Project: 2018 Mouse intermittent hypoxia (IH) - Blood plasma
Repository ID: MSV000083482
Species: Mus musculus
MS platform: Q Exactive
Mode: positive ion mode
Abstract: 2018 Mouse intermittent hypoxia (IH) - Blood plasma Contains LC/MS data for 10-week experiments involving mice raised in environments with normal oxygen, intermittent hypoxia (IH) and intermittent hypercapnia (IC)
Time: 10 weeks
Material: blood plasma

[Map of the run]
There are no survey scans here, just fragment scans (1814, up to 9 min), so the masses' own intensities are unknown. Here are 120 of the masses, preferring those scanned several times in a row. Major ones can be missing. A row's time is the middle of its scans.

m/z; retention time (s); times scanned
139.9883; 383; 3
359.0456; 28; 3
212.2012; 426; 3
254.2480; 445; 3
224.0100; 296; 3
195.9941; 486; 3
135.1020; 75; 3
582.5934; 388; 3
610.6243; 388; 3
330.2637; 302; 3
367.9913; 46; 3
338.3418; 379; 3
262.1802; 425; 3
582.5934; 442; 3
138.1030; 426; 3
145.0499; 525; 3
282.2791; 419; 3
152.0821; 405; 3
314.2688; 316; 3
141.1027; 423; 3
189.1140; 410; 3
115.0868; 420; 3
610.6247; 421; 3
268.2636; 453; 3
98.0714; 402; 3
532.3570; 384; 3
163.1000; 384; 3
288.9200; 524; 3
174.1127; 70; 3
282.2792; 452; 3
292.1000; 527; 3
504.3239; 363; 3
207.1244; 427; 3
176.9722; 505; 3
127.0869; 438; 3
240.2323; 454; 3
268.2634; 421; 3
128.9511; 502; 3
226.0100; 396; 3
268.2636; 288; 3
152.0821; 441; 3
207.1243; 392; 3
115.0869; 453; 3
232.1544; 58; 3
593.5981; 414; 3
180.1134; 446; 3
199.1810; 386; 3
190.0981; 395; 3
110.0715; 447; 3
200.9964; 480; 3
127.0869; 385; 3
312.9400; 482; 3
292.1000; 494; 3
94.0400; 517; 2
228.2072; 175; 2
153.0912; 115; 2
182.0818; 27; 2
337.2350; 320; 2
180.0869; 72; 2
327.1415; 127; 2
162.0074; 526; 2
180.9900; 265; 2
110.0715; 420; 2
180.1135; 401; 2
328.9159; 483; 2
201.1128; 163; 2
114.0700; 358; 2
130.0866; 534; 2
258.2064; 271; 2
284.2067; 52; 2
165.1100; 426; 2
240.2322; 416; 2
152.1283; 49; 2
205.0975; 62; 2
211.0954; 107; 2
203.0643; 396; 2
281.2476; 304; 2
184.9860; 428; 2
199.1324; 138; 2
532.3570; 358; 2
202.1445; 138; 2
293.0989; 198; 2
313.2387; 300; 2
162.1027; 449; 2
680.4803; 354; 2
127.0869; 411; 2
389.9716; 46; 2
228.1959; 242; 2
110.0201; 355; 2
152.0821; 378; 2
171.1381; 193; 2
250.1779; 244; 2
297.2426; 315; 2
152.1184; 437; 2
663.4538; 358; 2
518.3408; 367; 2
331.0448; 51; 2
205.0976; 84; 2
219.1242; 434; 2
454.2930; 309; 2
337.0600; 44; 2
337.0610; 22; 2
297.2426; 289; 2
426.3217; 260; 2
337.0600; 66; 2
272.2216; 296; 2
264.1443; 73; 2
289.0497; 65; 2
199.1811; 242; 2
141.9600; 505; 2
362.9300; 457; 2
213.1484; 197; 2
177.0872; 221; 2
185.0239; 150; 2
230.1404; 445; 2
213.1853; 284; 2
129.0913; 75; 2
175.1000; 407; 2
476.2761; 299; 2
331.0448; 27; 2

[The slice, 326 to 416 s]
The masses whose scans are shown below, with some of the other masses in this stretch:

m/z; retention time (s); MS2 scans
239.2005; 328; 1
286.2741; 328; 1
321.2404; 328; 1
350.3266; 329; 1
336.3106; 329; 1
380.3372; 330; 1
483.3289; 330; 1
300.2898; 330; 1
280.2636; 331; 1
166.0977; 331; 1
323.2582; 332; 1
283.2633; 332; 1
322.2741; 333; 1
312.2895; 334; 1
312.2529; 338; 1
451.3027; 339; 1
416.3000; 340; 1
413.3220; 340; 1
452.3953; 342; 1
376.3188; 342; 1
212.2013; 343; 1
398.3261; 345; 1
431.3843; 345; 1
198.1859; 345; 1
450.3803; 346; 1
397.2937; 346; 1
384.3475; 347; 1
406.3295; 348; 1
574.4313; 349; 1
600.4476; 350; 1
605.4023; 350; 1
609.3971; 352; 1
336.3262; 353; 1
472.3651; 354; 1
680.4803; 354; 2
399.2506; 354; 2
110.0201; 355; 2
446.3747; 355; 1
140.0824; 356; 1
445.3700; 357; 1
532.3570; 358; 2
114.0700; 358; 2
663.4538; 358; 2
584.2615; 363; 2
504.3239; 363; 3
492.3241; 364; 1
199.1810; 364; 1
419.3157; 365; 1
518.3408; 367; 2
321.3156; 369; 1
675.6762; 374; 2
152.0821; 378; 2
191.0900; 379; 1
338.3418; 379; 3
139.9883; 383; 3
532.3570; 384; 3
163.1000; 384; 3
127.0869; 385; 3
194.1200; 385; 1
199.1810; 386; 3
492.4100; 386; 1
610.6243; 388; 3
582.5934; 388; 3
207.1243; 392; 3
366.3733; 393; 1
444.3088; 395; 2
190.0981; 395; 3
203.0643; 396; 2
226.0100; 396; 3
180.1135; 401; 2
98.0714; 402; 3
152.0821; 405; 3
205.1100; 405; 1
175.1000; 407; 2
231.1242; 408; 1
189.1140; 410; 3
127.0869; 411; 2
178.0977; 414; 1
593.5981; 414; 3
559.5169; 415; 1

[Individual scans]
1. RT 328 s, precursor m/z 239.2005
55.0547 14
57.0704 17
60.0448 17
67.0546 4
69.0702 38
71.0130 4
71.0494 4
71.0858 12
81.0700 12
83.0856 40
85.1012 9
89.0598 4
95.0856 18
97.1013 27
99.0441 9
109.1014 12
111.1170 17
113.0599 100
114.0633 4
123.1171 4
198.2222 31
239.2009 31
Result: Likely formula C15H26O2 ([M+H]+, ion C15H27O2+).
Peaks: 239.2009 = precursor; 123.1171 = C9H15+; 113.0599 = C6H9O2+; 111.1170 = C8H15+; 109.1014 = C8H13+; 99.0441 = C5H7O2+; 97.1013 = C7H13+; 95.0856 = C7H11+; 85.1012 = C6H13+; 83.0856 = C6H11+; 81.0700 = C6H9+; 71.0858 = C5H11+; 71.0130 = C3H3O2+; 69.0702 = C5H9+; 57.0704 = C4H9+; 55.0547 = C4H7+

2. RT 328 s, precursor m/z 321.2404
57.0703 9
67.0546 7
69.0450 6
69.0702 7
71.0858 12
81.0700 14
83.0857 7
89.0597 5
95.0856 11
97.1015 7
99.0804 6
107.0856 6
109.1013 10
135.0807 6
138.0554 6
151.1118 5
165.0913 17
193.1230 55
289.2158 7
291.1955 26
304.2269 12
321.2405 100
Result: Tentative composition C18H34NaO3+.

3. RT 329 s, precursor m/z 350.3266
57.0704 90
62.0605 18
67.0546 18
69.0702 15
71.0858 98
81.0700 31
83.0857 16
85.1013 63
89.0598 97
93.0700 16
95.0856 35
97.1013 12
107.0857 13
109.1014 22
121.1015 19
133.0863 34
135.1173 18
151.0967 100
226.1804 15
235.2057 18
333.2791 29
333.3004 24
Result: [M+NH4]+ of C19H40O4; a weak lead is 2-[2-(2-tridecoxyethoxy)ethoxy]ethanol, CCCCCCCCCCCCCOCCOCCOCCO or something close to it. Likely class: Organooxygen compounds.
Peaks: 333.3004 = C19H41O4+; 151.0967 = C6H15O4+; 135.1173 = C10H15+; 121.1015 = C9H13+; 109.1014 = C8H13+; 107.0857 = C8H11+; 97.1013 = C7H13+; 95.0856 = C7H11+; 93.0700 = C7H9+; 85.1013 = C6H13+; 83.0857 = C6H11+; 81.0700 = C6H9+; 71.0858 = C5H11+; 69.0702 = C5H9+; 67.0546 = C5H7+; 57.0704 = C4H9+

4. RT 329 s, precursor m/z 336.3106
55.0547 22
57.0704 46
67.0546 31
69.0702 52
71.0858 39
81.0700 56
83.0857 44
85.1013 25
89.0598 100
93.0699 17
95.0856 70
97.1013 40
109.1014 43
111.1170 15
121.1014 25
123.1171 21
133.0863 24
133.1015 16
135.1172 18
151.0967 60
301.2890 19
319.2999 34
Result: Likely Triethylene Glycol Monododecyl Ether, CCCCCCCCCCCCOCCOCCOCCO or a close isomer (C18H38O4, [M+NH4]+).
Candidates for C18H38O4 [M+NH4]+, with the chance of each: 0.44 Triethylene Glycol Monododecyl Ether, CCCCCCCCCCCCOCCOCCOCCO; 0.56 something else
Peaks: 151.0967 = C6H15O4+; 135.1172 = C10H15+; 133.1015 = C10H13+; 123.1171 = C9H15+; 121.1014 = C9H13+; 111.1170 = C8H15+; 109.1014 = C8H13+; 97.1013 = C7H13+; 95.0856 = C7H11+; 93.0699 = C7H9+; 85.1013 = C6H13+; 83.0857 = C6H11+; 81.0700 = C6H9+; 71.0858 = C5H11+; 69.0702 = C5H9+; 67.0546 = C5H7+; 57.0704 = C4H9+; 55.0547 = C4H7+

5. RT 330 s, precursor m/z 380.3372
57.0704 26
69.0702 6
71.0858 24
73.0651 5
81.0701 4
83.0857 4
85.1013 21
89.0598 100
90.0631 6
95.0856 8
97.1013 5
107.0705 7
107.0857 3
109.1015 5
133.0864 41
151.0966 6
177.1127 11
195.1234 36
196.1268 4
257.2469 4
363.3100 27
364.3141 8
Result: Likely 3,6,9,12-Tetraoxatetracosan-1-ol, CCCCCCCCCCCCOCCOCCOCCOCCO or a close isomer (C20H42O5, [M+NH4]+). Likely class: Organooxygen compounds.
Peaks: 363.3100 = C20H43O5+; 195.1234 = C8H19O5+; 151.0966 = C6H15O4+; 109.1015 = C8H13+; 107.0705 = C4H11O3+; 97.1013 = C7H13+; 95.0856 = C7H11+; 85.1013 = C6H13+; 83.0857 = C6H11+; 81.0701 = C6H9+; 73.0651 = C4H9O+; 71.0858 = C5H11+; 69.0702 = C5H9+; 57.0704 = C4H9+

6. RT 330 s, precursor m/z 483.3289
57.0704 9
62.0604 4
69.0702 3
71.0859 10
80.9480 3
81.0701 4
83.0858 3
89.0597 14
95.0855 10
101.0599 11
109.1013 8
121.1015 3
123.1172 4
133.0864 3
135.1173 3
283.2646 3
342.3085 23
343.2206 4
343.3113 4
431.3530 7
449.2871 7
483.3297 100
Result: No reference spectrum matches. No confident formula. Low-mass fragments fit 135.1173 C10H15+, 133.0864 C6H13O3+, 123.1172 C9H15+, 121.1015 C9H13+, 109.1013 C8H13+, 101.0599 C5H9O2+, 95.0855 C7H11+, 89.0597 C4H9O2+, 83.0858 C6H11+, 81.0701 C6H9+, 71.0859 C5H11+, 69.0702 C5H9+, 62.0604 C2H8NO+, 57.0704 C4H9+.

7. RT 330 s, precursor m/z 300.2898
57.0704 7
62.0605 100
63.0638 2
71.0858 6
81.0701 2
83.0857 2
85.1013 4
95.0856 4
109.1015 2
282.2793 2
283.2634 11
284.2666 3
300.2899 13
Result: C18H37NO2, seen as [M+H]+. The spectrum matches Palmitoylethanolamide, CCCCCCCCCCCCCCCC(=O)NCCO (MSI level 2). In shorthand, NAE 16:0. Branching and double-bond position are not determined by this spectrum. Belongs to Organic acids and derivatives / Carboximidic acids and derivatives.
Peaks: 300.2899 = precursor; 283.2634 = C18H35O2+; 282.2793 = C18H36NO+; 109.1015 = C8H13+; 95.0856 = C7H11+; 85.1013 = C6H13+; 83.0857 = C6H11+; 81.0701 = C6H9+; 71.0858 = C5H11+; 62.0605 = C2H8NO+; 57.0704 = C4H9+

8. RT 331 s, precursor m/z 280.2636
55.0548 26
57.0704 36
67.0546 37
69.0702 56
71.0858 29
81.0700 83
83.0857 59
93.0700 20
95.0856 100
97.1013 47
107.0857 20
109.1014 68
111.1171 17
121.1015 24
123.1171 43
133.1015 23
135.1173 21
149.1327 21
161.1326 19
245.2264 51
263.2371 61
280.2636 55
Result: A weak lead: FA 18:2 amide, C18H33NO, [M+H]+.
Peaks: 280.2636 = precursor; 263.2371 = C18H31O+; 245.2264 = C18H29+; 149.1327 = C11H17+; 135.1173 = C10H15+; 133.1015 = C10H13+; 123.1171 = C9H15+; 121.1015 = C9H13+; 111.1171 = C8H15+; 109.1014 = C8H13+; 107.0857 = C8H11+; 97.1013 = C7H13+; 95.0856 = C7H11+; 93.0700 = C7H9+; 83.0857 = C6H11+; 81.0700 = C6H9+; 71.0858 = C5H11+; 69.0702 = C5H9+; 67.0546 = C5H7+; 57.0704 = C4H9+; 55.0548 = C4H7+

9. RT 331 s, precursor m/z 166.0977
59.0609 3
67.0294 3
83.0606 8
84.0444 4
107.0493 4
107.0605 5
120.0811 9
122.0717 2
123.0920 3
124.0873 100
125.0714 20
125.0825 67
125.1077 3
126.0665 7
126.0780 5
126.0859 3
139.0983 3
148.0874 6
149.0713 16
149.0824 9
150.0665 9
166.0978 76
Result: Likely formula C8H11N3O ([M+H]+, ion C8H12N3O+).
Candidates for C8H11N3O [M+H]+, with the chance of each: 0.09 N-(2,5-dimethylpyrimidin-4-yl)acetamide, CC(=O)Nc1nc(C)ncc1C (in silico); 0.04 CC(=O)Nc1cnc(C)nc1C (in silico); 0.04 CC(=O)Nc1nc(C)cnc1C (in silico); 0.83 something else
Peaks: 166.0978 = precursor; 150.0665 = C7H8N3O+; 149.0713 = C8H9N2O+; 148.0874 = C8H10N3+; 126.0665 = C5H8N3O+; 125.0714 = C6H9N2O+; 124.0873 = C6H10N3+; 107.0605 = C6H7N2+; 107.0493 = C7H7O+; 83.0606 = C4H7N2+

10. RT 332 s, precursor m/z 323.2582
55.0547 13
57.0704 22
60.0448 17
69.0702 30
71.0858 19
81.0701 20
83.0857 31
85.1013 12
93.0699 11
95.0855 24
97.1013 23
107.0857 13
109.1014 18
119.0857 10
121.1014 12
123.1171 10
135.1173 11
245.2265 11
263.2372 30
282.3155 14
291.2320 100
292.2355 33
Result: The ion is C20H35O3+.
Peaks: 291.2320 = C19H31O2+; 263.2372 = C18H31O+; 245.2265 = C18H29+; 135.1173 = C10H15+; 123.1171 = C9H15+; 121.1014 = C9H13+; 119.0857 = C9H11+; 109.1014 = C8H13+; 107.0857 = C8H11+; 97.1013 = C7H13+; 95.0855 = C7H11+; 93.0699 = C7H9+; 85.1013 = C6H13+; 83.0857 = C6H11+; 81.0701 = C6H9+; 71.0858 = C5H11+; 69.0702 = C5H9+; 57.0704 = C4H9+; 55.0547 = C4H7+

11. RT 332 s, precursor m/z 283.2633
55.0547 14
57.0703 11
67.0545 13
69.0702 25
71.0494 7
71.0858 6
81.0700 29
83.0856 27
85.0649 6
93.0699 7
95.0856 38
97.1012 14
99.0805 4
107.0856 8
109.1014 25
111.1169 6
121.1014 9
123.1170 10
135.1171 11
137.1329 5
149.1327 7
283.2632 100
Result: Appears at about the same time as scan 4, and the two masses fit one molecule, C18H38O4, as [M+NH4]+ there and [M+H-2H2O]+ here. That would make the ion C18H35O2+.
Peaks: 283.2632 = precursor; 149.1327 = C11H17+; 137.1329 = C10H17+; 135.1171 = C10H15+; 123.1170 = C9H15+; 121.1014 = C9H13+; 111.1169 = C8H15+; 109.1014 = C8H13+; 107.0856 = C8H11+; 99.0805 = C6H11O+; 97.1012 = C7H13+; 95.0856 = C7H11+; 93.0699 = C7H9+; 85.0649 = C5H9O+; 83.0856 = C6H11+; 81.0700 = C6H9+; 71.0858 = C5H11+; 71.0494 = C4H7O+; 69.0702 = C5H9+; 67.0545 = C5H7+; 57.0703 = C4H9+; 55.0547 = C4H7+

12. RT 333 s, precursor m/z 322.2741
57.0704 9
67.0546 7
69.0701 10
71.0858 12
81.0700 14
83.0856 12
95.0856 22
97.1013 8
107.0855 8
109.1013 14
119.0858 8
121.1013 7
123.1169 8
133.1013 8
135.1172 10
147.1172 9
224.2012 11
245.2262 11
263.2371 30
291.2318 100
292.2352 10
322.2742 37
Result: Likely formula C20H35NO2 ([M+H]+, ion C20H36NO2+). Likely class: Fatty Acyls.
Candidates for C20H35NO2 [M+H]+, with the chance of each: 0.10 CCCCCc1cc(C)c(CCCCCCCCC(=O)NC)o1 (in silico); 0.90 something else
Peaks: 322.2742 = precursor; 291.2318 = C19H31O2+; 263.2371 = C18H31O+; 245.2262 = C18H29+; 224.2012 = C14H26NO+; 147.1172 = C11H15+; 135.1172 = C10H15+; 133.1013 = C10H13+; 123.1169 = C9H15+; 121.1013 = C9H13+; 119.0858 = C9H11+; 109.1013 = C8H13+; 107.0855 = C8H11+; 97.1013 = C7H13+; 95.0856 = C7H11+; 83.0856 = C6H11+; 81.0700 = C6H9+; 71.0858 = C5H11+; 69.0701 = C5H9+; 67.0546 = C5H7+; 57.0704 = C4H9+

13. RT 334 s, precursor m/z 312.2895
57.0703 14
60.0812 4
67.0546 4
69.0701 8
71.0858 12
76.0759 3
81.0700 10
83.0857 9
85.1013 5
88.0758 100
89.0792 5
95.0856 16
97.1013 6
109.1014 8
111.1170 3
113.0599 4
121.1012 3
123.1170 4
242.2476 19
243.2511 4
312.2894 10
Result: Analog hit: C15-HSL | CCCCCCCCCCCCCCC(=O)NC1CCOC1=O | [M+H]+ | delta -13.9793 | +H2 -O. Likely C19H37NO2, observed as [M+H]+. Most simply a carbonyl reduced to CH2, position undetermined. The scaffold is a hypothesis.
Peaks: 312.2894 = precursor; 123.1170 = C9H15+; 111.1170 = C8H15+; 109.1014 = C8H13+; 97.1013 = C7H13+; 95.0856 = C7H11+; 88.0758 = C4H10NO+; 85.1013 = C6H13+; 83.0857 = C6H11+; 81.0700 = C6H9+; 71.0858 = C5H11+; 69.0701 = C5H9+; 67.0546 = C5H7+; 60.0812 = C3H10N+; 57.0703 = C4H9+

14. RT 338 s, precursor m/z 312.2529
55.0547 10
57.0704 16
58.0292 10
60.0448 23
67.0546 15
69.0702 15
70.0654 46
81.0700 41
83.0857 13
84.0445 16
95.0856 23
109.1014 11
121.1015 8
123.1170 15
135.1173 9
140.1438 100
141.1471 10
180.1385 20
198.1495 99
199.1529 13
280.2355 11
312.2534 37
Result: Tentative composition C18H34NO3+.
Peaks: 312.2534 = precursor; 198.1495 = C11H20NO2+; 180.1385 = C11H18NO+; 140.1438 = C9H18N+; 135.1173 = C10H15+; 123.1170 = C9H15+; 121.1015 = C9H13+; 109.1014 = C8H13+; 95.0856 = C7H11+; 84.0445 = C4H6NO+; 83.0857 = C6H11+; 81.0700 = C6H9+; 70.0654 = C4H8N+; 69.0702 = C5H9+; 67.0546 = C5H7+; 60.0448 = C2H6NO+; 58.0292 = C2H4NO+; 57.0704 = C4H9+; 55.0547 = C4H7+

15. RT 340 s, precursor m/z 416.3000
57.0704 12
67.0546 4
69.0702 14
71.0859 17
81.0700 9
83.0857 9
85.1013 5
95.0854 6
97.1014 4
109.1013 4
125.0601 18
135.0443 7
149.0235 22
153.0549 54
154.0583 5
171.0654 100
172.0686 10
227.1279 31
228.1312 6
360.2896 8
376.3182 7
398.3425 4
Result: The ion is C22H42NO6+. Likely class: Carboxylic acids and derivatives.
Peaks: 227.1279 = C12H19O4+; 171.0654 = C8H11O4+; 153.0549 = C8H9O3+; 149.0235 = C8H5O3+; 135.0443 = C8H7O2+; 125.0601 = C7H9O2+; 95.0854 = C7H11+; 85.1013 = C6H13+; 83.0857 = C6H11+; 81.0700 = C6H9+; 71.0859 = C5H11+; 69.0702 = C5H9+; 67.0546 = C5H7+; 57.0704 = C4H9+

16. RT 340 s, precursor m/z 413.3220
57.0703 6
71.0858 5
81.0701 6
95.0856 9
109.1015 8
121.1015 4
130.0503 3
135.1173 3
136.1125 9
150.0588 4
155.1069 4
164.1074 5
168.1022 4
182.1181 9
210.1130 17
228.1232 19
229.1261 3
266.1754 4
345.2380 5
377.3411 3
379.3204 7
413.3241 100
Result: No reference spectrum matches. No confident formula. Low-mass fragments fit 164.1074 C10H14NO+, 155.1069 C9H15O2+, 136.1125 C9H14N+, 135.1173 C10H15+, 130.0503 C5H8NO3+, 121.1015 C9H13+, 109.1015 C8H13+, 95.0856 C7H11+, 81.0701 C6H9+, 71.0858 C5H11+, 57.0703 C4H9+.

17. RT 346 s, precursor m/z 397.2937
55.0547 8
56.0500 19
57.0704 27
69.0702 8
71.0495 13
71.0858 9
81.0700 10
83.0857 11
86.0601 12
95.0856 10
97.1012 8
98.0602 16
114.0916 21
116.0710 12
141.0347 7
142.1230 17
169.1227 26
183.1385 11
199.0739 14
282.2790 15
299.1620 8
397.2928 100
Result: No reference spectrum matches. No confident formula. Low-mass fragments fit 169.1227 C10H17O2+, 142.1230 C8H16NO+, 116.0710 C5H10NO2+, 114.0916 C6H12NO+, 98.0602 C5H8NO+, 97.1012 C7H13+, 95.0856 C7H11+, 86.0601 C4H8NO+, 83.0857 C6H11+, 81.0700 C6H9+, 71.0858 C5H11+, 71.0495 C4H7O+, 69.0702 C5H9+, 57.0704 C4H9+, 56.0500 C3H6N+, 55.0547 C4H7+.

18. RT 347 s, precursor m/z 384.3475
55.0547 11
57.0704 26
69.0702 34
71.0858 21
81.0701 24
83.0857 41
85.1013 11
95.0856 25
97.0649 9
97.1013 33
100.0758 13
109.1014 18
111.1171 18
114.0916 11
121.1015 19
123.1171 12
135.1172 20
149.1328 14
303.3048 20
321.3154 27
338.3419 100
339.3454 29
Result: Likely formula C23H45NO3 ([M+H]+, ion C23H46NO3+).
Peaks: 338.3419 = C22H44NO+; 321.3154 = C22H41O+; 303.3048 = C22H39+; 149.1328 = C11H17+; 135.1172 = C10H15+; 123.1171 = C9H15+; 121.1015 = C9H13+; 114.0916 = C6H12NO+; 111.1171 = C8H15+; 109.1014 = C8H13+; 100.0758 = C5H10NO+; 97.1013 = C7H13+; 97.0649 = C6H9O+; 95.0856 = C7H11+; 85.1013 = C6H13+; 83.0857 = C6H11+; 81.0701 = C6H9+; 71.0858 = C5H11+; 69.0702 = C5H9+; 57.0704 = C4H9+; 55.0547 = C4H7+

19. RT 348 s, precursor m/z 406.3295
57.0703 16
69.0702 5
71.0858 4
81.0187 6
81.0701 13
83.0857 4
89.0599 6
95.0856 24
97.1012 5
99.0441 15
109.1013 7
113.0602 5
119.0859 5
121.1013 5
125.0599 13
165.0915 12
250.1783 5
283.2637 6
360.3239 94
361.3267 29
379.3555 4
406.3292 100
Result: Appears at about the same time as scan 18, and the two masses fit one molecule, C23H45NO3, as [M+H]+ there and [M+Na]+ here. The ion is then C23H45NNaO3+.
Peaks: 406.3292 = precursor; 360.3239 = C22H43NNaO+; 283.2637 = C18H35O2+; 250.1783 = C13H25NNaO2+; 165.0915 = C10H13O2+; 125.0599 = C7H9O2+; 121.1013 = C9H13+; 119.0859 = C9H11+; 113.0602 = C6H9O2+; 109.1013 = C8H13+; 99.0441 = C5H7O2+; 97.1012 = C7H13+; 95.0856 = C7H11+; 83.0857 = C6H11+; 81.0701 = C6H9+; 71.0858 = C5H11+; 69.0702 = C5H9+; 57.0703 = C4H9+

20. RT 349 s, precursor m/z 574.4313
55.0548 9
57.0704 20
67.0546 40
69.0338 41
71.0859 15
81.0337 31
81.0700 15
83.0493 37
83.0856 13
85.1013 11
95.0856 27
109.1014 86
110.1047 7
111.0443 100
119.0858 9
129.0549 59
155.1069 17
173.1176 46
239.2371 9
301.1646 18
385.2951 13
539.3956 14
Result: Likely formula C31H56O8 ([M+NH4]+, ion C31H60NO8+).
Peaks: 539.3956 = C31H55O7+; 385.2951 = C22H41O5+; 301.1646 = C15H25O6+; 239.2371 = C16H31O+; 173.1176 = C9H17O3+; 155.1069 = C9H15O2+; 129.0549 = C6H9O3+; 119.0858 = C9H11+; 111.0443 = C6H7O2+; 109.1014 = C8H13+; 95.0856 = C7H11+; 85.1013 = C6H13+; 83.0856 = C6H11+; 83.0493 = C5H7O+; 81.0700 = C6H9+; 81.0337 = C5H5O+; 71.0859 = C5H11+; 69.0338 = C4H5O+; 67.0546 = C5H7+; 57.0704 = C4H9+; 55.0548 = C4H7+

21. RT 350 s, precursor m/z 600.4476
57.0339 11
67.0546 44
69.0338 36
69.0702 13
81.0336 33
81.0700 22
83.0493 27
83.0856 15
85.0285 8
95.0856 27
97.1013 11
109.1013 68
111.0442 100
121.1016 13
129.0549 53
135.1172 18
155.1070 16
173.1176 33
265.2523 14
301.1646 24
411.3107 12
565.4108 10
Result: Likely formula C33H58O8 ([M+NH4]+, ion C33H62NO8+).
Peaks: 565.4108 = C33H57O7+; 411.3107 = C24H43O5+; 301.1646 = C15H25O6+; 265.2523 = C18H33O+; 173.1176 = C9H17O3+; 155.1070 = C9H15O2+; 135.1172 = C10H15+; 129.0549 = C6H9O3+; 121.1016 = C9H13+; 111.0442 = C6H7O2+; 109.1013 = C8H13+; 97.1013 = C7H13+; 95.0856 = C7H11+; 85.0285 = C4H5O2+; 83.0856 = C6H11+; 83.0493 = C5H7O+; 81.0700 = C6H9+; 81.0336 = C5H5O+; 69.0702 = C5H9+; 69.0338 = C4H5O+; 67.0546 = C5H7+; 57.0339 = C3H5O+

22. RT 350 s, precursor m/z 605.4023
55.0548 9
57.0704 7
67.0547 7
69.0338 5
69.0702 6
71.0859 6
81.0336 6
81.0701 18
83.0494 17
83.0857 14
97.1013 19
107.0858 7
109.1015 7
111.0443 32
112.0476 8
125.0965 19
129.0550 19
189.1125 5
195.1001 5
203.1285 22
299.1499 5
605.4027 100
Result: Comes out with scan 21, and the two masses fit one molecule, C33H58O8, as [M+NH4]+ there and [M+Na]+ here. So this ion is probably C33H58NaO8+.
Peaks: 605.4027 = precursor; 299.1499 = C15H23O6+; 203.1285 = C10H19O4+; 195.1001 = C9H16NaO3+; 189.1125 = C9H17O4+; 129.0550 = C6H9O3+; 125.0965 = C8H13O+; 111.0443 = C6H7O2+; 109.1015 = C8H13+; 107.0858 = C8H11+; 97.1013 = C7H13+; 83.0857 = C6H11+; 83.0494 = C5H7O+; 81.0701 = C6H9+; 81.0336 = C5H5O+; 71.0859 = C5H11+; 69.0702 = C5H9+; 69.0338 = C4H5O+; 67.0547 = C5H7+; 57.0704 = C4H9+; 55.0548 = C4H7+

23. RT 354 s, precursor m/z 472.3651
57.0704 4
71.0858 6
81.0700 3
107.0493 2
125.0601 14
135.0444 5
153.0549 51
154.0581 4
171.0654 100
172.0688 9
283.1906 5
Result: Likely formula C26H46O6 ([M+NH4]+, ion C26H50NO6+).
Peaks: 283.1906 = C16H27O4+; 171.0654 = C8H11O4+; 153.0549 = C8H9O3+; 135.0444 = C8H7O2+; 125.0601 = C7H9O2+; 71.0858 = C5H11+

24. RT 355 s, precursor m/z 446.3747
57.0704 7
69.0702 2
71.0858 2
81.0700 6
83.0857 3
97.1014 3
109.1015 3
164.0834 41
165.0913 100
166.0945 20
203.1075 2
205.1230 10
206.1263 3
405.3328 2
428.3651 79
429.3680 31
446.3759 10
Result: Best formula C27H47N3O2 as [M+H]+; not identified further.
Peaks: 446.3759 = precursor; 428.3651 = C27H46N3O+; 205.1230 = C13H17O2+; 165.0913 = C10H13O2+; 164.0834 = C10H12O2+•; 81.0700 = C6H9+; 57.0704 = C4H9+

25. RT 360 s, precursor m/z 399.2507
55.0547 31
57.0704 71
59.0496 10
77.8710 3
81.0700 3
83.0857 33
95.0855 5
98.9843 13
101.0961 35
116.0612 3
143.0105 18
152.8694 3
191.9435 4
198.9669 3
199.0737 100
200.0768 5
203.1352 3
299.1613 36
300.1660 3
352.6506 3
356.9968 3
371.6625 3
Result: The ion is C18H40O7P+. Likely class: Organic phosphoric acids and derivatives.
Peaks: 299.1613 = C12H28O6P+; 199.0737 = C6H16O5P+; 143.0105 = C2H8O5P+; 101.0961 = C6H13O+; 98.9843 = H4O4P+; 95.0855 = C7H11+; 83.0857 = C6H11+; 59.0496 = C3H7O+; 57.0704 = C4H9+; 55.0547 = C4H7+

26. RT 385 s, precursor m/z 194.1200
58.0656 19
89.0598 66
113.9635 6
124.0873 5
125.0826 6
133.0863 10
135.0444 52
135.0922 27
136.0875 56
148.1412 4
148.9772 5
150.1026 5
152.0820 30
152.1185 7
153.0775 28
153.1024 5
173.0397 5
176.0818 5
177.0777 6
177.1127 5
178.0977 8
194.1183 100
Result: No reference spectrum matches. No confident formula. Low-mass fragments fit 89.0598 C4H9O2+, 58.0656 C3H8N+.

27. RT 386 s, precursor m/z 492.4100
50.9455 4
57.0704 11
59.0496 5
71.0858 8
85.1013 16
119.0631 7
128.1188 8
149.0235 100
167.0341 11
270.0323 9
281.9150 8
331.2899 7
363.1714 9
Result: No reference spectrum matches. No confident formula. Low-mass fragments fit 128.1188 C6H14N3+, 85.1013 C6H13+, 71.0858 C5H11+, 59.0496 C3H7O+, 57.0704 C4H9+.

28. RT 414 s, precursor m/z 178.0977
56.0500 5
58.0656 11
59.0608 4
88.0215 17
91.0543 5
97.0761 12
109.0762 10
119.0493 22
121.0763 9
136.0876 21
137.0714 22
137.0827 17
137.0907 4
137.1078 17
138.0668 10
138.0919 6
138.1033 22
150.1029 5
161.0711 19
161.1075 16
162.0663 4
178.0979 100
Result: The ion is C9H12N3O+.
Peaks: 178.0979 = precursor; 162.0663 = C8H8N3O+; 161.0711 = C9H9N2O+; 150.1029 = C8H12N3+; 138.0919 = C8H12NO+; 138.0668 = C6H8N3O+; 137.0714 = C7H9N2O+; 136.0876 = C7H10N3+; 121.0763 = C7H9N2+; 119.0493 = C8H7O+; 109.0762 = C6H9N2+; 97.0761 = C5H9N2+; 91.0543 = C7H7+; 59.0608 = C2H7N2+; 58.0656 = C3H8N+; 56.0500 = C3H6N+

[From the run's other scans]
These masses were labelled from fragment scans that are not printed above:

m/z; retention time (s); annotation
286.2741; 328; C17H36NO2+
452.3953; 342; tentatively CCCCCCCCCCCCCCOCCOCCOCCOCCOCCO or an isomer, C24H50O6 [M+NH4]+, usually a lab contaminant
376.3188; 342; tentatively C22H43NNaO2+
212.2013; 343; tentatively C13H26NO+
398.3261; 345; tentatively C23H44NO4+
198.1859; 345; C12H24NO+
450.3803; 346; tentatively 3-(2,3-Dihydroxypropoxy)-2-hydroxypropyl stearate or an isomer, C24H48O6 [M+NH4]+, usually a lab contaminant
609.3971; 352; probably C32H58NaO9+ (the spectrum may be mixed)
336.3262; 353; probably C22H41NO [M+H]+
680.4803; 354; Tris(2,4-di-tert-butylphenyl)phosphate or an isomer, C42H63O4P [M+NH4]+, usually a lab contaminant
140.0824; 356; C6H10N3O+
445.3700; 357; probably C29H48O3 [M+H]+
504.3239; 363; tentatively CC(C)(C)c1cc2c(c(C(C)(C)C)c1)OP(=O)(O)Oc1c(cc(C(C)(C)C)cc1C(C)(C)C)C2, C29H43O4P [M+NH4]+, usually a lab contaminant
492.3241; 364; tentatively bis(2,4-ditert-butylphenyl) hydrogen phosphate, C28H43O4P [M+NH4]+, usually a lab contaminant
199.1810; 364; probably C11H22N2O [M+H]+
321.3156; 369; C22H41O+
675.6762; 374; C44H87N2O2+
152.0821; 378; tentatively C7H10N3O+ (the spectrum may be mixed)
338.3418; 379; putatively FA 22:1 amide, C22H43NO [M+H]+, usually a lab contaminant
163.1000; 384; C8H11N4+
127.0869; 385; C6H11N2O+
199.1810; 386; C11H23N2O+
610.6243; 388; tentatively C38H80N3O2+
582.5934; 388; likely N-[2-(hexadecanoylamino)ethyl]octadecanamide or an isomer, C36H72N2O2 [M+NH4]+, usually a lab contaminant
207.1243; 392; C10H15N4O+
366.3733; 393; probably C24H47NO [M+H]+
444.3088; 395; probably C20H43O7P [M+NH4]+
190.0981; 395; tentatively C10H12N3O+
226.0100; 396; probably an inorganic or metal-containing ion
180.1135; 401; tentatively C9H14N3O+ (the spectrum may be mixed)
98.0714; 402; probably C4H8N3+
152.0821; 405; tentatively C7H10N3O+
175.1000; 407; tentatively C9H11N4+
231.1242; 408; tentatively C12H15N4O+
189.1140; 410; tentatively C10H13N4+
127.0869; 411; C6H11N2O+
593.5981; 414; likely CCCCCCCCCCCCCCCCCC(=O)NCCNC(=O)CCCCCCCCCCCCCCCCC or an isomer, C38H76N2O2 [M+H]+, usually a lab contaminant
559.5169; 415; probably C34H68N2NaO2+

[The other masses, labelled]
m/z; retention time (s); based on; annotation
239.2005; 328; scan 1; probably C15H26O2 [M+H]+
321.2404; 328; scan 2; tentatively C18H34NaO3+
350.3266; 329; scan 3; tentatively 2-[2-(2-tridecoxyethoxy)ethoxy]ethanol or an isomer, C19H40O4 [M+NH4]+, usually a lab contaminant
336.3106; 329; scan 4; likely Triethylene Glycol Monododecyl Ether or an isomer, C18H38O4 [M+NH4]+, usually a lab contaminant
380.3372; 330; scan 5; likely 3,6,9,12-Tetraoxatetracosan-1-ol or an isomer, C20H42O5 [M+NH4]+, usually a lab contaminant
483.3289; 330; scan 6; no label
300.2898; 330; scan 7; putatively Palmitoylethanolamide or an isomer, C18H37NO2 [M+H]+
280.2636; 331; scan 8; tentatively FA 18:2 amide, C18H33NO [M+H]+
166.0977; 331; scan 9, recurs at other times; probably C8H11N3O [M+H]+ (perhaps background, or a peak's tail)
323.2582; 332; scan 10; C20H35O3+
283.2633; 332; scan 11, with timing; probably [M+H-NH3]+ of the molecule that gives 300.2898 (putatively Palmitoylethanolamide or an isomer)
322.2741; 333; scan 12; probably C20H35NO2 [M+H]+
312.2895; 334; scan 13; probably C19H37NO2 [M+H]+
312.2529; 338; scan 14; tentatively C18H34NO3+
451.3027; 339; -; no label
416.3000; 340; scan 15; C22H42NO6+
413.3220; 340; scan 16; no label
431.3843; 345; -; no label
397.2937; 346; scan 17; no label
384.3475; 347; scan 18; probably C23H45NO3 [M+H]+
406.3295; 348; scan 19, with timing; probably [M+Na]+ of the molecule that gives 384.3475 (C23H45NO3)
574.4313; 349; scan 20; probably C31H56O8 [M+NH4]+
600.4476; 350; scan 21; probably C33H58O8 [M+NH4]+
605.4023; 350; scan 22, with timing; probably [M+Na]+ of the molecule that gives 600.4476 (C33H58O8)
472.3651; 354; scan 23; probably C26H46O6 [M+NH4]+
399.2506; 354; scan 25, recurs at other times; C18H40O7P+ (perhaps background, or a peak's tail)
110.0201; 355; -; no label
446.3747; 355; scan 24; probably C27H47N3O2 [M+H]+
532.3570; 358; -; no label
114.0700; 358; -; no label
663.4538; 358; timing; probably [M+H]+ of the molecule that gives 680.4803 (Tris(2,4-di-tert-butylphenyl)phosphate or an isomer), usually a lab contaminant
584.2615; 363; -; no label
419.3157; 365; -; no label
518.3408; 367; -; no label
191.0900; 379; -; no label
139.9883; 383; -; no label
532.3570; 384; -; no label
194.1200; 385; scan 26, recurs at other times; no label (perhaps background, or a peak's tail)
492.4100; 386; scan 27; no label
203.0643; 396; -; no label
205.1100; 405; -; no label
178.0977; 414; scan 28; C9H12N3O+

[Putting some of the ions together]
- At 330 s, 2 masses probably come from one molecule, putatively Palmitoylethanolamide or an isomer (C18H37NO2): 300.2898 [M+H]+ and 283.2633 [M+H-NH3]+.
- At 347 s, 2 masses probably come from one molecule, C23H45NO3: 384.3475 [M+H]+ and 406.3295 [M+Na]+.
- At 350 s, 2 masses probably come from one molecule, C33H58O8: 600.4476 [M+NH4]+ and 605.4023 [M+Na]+.
- At 354 s, 2 masses probably come from one molecule, Tris(2,4-di-tert-butylphenyl)phosphate or an isomer (C42H63O4P), usually a lab contaminant: 680.4803 [M+NH4]+ and 663.4538 [M+H]+.